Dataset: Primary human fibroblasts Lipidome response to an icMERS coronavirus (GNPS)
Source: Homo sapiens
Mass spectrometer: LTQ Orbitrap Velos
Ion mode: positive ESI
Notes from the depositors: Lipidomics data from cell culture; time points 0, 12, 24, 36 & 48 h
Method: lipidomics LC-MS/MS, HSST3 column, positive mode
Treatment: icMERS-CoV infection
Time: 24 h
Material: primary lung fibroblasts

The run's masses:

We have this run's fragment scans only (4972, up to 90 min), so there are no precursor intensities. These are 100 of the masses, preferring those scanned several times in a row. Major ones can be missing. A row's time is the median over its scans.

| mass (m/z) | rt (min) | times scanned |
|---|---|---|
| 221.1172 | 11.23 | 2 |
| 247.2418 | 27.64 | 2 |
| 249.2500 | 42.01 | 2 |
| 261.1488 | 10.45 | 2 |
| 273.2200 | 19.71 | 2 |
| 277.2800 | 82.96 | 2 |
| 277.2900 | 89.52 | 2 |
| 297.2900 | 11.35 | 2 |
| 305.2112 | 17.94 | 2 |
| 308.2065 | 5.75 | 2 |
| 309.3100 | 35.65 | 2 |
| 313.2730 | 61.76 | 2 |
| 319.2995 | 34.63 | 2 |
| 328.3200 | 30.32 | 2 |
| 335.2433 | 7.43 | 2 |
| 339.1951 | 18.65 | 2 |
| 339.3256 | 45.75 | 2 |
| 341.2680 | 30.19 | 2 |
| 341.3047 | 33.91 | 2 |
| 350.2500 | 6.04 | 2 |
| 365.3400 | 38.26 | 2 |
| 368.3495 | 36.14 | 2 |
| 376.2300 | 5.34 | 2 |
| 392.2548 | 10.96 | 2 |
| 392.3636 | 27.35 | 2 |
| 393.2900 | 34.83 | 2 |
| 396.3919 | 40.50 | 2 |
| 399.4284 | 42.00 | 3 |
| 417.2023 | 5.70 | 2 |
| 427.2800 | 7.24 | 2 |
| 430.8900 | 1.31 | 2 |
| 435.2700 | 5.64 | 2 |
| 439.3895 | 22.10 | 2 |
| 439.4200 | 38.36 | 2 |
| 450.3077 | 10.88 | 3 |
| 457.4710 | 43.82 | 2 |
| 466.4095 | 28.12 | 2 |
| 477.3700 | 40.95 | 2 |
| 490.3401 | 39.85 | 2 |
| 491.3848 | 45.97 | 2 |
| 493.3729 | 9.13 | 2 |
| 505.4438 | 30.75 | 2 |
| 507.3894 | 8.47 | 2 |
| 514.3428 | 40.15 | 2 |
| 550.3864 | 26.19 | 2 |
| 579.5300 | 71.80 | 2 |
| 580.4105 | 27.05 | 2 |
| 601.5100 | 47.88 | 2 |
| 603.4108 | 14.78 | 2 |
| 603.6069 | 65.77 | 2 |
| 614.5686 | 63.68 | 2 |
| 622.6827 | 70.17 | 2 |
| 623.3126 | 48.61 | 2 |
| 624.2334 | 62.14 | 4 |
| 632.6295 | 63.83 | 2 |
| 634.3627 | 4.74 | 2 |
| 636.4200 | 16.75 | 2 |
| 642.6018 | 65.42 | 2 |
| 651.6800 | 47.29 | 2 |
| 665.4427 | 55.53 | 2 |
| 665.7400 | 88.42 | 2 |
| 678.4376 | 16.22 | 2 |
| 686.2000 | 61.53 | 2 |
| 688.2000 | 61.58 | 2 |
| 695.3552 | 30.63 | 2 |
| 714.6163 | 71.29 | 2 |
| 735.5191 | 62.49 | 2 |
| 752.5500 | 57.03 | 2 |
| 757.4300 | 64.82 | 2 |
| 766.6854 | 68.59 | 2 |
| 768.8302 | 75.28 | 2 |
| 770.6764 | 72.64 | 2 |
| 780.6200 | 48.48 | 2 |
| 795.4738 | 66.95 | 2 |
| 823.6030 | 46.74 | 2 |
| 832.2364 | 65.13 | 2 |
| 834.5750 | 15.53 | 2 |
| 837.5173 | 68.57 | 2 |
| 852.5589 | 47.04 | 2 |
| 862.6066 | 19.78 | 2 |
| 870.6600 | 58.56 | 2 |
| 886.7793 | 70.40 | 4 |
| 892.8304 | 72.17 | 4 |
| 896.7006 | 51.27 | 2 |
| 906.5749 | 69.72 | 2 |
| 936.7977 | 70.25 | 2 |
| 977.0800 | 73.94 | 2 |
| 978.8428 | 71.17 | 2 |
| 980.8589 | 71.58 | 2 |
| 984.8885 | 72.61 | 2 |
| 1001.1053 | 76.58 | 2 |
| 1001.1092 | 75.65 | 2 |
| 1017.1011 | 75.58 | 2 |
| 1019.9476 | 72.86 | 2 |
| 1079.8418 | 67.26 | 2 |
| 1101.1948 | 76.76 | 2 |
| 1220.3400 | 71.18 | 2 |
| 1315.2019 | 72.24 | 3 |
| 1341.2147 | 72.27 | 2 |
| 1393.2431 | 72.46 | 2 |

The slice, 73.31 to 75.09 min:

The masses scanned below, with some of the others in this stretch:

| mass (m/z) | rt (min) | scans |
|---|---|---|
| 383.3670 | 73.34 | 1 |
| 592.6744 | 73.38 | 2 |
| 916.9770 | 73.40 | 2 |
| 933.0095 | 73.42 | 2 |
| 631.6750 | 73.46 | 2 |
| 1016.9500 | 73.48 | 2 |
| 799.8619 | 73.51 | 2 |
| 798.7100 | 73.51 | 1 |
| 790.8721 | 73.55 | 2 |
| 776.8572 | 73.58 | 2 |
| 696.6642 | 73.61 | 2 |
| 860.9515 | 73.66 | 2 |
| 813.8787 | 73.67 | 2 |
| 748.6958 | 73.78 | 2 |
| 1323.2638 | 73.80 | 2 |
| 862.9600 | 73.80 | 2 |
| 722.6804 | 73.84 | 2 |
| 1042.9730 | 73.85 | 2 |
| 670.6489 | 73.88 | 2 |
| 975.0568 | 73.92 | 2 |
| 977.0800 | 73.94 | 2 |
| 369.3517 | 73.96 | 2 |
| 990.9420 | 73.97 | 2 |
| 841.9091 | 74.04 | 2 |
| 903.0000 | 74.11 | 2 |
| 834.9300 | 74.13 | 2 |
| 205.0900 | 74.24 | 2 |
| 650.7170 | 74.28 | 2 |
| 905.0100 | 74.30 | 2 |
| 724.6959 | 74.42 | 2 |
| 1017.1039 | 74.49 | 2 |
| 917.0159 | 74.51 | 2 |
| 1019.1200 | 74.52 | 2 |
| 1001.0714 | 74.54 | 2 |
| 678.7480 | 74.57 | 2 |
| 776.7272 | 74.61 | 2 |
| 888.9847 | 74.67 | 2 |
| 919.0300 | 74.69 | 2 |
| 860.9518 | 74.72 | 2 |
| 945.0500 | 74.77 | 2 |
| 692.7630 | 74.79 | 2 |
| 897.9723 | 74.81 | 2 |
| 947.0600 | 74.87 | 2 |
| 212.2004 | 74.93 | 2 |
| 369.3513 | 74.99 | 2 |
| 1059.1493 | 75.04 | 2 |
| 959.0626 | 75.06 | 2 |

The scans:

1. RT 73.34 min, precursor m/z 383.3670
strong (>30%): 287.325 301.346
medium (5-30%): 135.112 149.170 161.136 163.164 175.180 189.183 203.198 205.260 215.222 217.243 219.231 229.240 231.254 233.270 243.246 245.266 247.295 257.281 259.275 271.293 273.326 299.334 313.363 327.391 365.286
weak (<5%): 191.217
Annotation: Ion formula C28H47+; adduct and structure open. A better scan would help confirm this. Much of the strong signal is not assigned to this ion.

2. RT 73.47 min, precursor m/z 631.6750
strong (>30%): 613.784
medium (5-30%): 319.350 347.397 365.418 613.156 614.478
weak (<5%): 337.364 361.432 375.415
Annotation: Ion formula C44H87O+; adduct and structure open. A better scan would help confirm this. Much of the strong signal is not assigned to this ion.

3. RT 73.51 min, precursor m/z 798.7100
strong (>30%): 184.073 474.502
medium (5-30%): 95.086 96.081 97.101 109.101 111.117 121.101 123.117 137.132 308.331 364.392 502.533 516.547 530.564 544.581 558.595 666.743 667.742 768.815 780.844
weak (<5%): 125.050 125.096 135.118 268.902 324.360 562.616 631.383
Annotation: By mass alone: 111.117 C8H15+, 97.101 C7H13+, 95.086 C7H11+.

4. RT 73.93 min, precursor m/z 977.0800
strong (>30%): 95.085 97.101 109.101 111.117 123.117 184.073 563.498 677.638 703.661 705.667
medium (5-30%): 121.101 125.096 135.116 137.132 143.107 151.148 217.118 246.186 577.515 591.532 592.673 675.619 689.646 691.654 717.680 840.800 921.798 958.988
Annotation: By mass alone: 123.117 C9H15+, 111.117 C8H15+, 97.101 C7H13+.

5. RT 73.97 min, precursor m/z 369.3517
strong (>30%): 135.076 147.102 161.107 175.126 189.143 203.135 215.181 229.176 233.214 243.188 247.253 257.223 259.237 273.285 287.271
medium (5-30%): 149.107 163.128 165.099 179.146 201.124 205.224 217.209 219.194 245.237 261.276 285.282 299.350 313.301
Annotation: Ion formula C27H45+; adduct and structure open. A better scan would help confirm this. Much of the strong signal is not assigned to this ion.

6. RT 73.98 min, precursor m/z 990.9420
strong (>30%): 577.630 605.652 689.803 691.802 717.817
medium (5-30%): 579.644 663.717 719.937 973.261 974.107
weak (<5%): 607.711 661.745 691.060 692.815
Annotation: Best ion formula, uncertain: C63H124NO6+. Estimated probability 0.71.
Peak formulas, by exact mass:
  717.817 C51H105+
  579.644 C40H83O+
  577.630 C40H81O+

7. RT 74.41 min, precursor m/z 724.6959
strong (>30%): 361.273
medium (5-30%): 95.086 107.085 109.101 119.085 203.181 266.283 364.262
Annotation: Best ion formula, uncertain: C49H90NO2+. A better scan would help confirm this.

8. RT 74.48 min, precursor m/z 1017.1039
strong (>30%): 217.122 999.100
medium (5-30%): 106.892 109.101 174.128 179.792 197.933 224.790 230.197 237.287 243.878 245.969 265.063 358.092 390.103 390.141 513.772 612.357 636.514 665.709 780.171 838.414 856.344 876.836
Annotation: Precursor loses H2O to 999.100. By mass alone: 109.101 C8H13+.

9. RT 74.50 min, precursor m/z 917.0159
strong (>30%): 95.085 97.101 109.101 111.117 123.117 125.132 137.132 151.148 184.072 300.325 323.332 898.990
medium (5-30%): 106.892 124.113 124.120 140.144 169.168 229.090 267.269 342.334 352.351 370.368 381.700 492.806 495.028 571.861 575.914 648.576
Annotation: By mass alone: 140.144 C9H18N+, 125.132 C9H17+, 124.113 C8H14N+, 111.117 C8H15+, 97.101 C7H13+.

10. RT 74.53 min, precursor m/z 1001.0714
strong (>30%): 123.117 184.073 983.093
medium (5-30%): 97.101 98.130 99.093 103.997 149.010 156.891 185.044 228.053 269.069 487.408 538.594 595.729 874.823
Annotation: By mass alone: 123.117 C9H15+, 99.093 C5H11N2+, 97.101 C7H13+.

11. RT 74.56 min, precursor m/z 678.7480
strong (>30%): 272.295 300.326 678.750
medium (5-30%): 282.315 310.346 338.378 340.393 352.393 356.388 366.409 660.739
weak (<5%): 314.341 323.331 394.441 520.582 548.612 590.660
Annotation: Ranked ion formulas (unconfirmed): C46H96NO+ 0.41.

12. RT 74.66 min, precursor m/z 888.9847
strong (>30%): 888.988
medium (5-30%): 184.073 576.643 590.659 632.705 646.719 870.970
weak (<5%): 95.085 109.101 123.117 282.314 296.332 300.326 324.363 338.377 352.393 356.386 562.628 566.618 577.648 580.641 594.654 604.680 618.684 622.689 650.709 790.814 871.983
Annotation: Precursor loses H2O to 870.970. By mass alone: 109.101 C8H13+.

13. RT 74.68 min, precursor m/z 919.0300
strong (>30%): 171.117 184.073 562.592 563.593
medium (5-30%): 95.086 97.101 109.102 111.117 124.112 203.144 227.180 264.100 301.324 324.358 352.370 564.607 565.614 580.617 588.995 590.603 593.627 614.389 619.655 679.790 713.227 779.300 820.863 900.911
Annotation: By mass alone: 124.112 C8H14N+, 111.117 C8H15+, 109.102 C8H13+, 97.101 C7H13+, 95.086 C7H11+.

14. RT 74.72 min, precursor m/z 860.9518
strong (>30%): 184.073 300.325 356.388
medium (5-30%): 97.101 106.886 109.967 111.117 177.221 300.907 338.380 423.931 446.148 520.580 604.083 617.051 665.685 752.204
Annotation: By mass alone: 111.117 C8H15+, 97.101 C7H13+.

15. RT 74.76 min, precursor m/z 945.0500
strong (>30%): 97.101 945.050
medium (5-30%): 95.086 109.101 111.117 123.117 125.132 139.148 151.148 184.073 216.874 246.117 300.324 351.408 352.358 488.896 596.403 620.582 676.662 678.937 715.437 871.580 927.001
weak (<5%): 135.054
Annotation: By mass alone: 151.148 C11H19+, 139.148 C10H19+, 125.132 C9H17+, 111.117 C8H15+, 97.101 C7H13+.

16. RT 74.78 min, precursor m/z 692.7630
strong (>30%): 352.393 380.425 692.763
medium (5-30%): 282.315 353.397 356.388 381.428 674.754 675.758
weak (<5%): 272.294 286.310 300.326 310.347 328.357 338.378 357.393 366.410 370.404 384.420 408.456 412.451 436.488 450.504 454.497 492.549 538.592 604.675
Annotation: Likely inorganic or metal-containing ion. A better scan would help confirm this. Estimated probability 0.73.

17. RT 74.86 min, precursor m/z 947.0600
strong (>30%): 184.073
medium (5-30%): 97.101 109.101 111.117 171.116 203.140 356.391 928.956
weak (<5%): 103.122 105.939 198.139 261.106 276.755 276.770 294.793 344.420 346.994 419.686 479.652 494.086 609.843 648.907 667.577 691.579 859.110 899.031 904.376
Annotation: By mass alone: 111.117 C8H15+, 97.101 C7H13+.

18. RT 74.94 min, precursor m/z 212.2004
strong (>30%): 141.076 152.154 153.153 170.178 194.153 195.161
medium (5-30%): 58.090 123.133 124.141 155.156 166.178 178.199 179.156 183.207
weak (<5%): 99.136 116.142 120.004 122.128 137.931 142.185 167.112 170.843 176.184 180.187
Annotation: Best ion formula, uncertain: C13H26NO+. Much of the strong signal is not assigned to this ion.

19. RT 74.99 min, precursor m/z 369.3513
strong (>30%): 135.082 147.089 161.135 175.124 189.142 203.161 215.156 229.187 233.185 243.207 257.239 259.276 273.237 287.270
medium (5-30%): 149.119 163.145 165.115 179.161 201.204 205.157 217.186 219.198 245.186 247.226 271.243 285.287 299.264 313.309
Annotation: Ion formula C27H45+; adduct and structure open. A better scan would help confirm this. Much of the strong signal is not assigned to this ion.

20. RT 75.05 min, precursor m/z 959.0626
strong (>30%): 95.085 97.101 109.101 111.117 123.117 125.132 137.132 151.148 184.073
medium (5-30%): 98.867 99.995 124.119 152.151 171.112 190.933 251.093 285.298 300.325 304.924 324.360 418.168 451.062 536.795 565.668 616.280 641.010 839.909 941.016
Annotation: By mass alone: 125.132 C9H17+, 111.117 C8H15+, 97.101 C7H13+.

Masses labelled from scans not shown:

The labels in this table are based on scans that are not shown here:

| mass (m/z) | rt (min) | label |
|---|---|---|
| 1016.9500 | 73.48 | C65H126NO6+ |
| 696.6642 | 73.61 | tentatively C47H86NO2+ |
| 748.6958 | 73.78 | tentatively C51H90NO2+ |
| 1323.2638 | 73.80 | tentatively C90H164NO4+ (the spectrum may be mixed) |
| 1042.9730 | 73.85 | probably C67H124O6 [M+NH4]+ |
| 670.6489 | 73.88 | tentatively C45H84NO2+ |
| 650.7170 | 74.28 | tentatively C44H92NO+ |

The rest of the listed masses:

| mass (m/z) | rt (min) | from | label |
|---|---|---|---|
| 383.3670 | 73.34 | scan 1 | probably C28H47+ (the spectrum may be mixed) |
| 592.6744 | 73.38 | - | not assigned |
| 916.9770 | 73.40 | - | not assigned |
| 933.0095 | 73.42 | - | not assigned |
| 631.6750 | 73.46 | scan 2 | probably C44H87O+ (the spectrum may be mixed) |
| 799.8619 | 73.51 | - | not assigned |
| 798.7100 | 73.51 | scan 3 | not assigned |
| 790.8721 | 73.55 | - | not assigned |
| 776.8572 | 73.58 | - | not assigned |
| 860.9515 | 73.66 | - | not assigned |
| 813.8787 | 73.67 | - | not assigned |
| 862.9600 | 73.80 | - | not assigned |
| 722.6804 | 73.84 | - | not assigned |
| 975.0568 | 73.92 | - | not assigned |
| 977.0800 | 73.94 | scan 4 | not assigned |
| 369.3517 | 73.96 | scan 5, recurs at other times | probably C27H45+ (the spectrum may be mixed) (perhaps background, or a peak's tail) |
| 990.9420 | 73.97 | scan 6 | tentatively C63H124NO6+ |
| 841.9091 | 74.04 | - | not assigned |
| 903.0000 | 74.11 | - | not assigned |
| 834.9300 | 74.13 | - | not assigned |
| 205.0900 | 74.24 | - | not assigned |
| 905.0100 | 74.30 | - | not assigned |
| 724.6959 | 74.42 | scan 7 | tentatively C49H90NO2+ |
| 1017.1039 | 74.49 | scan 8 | not assigned |
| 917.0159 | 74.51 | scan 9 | not assigned |
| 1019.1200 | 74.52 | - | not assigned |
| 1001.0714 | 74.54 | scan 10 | not assigned |
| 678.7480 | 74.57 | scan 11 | not assigned |
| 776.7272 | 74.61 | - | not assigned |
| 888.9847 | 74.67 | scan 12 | not assigned |
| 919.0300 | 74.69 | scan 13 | not assigned |
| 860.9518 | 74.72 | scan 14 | not assigned |
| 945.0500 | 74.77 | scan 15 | not assigned |
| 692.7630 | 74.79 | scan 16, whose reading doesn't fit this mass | not assigned |
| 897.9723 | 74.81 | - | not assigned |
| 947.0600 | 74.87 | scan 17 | not assigned |
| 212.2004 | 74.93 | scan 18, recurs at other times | tentatively C13H26NO+ (the spectrum may be mixed) (perhaps background, or a peak's tail) |
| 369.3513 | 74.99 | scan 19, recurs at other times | probably C27H45+ (the spectrum may be mixed) (perhaps background, or a peak's tail) |
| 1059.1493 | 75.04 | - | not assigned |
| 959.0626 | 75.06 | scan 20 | not assigned |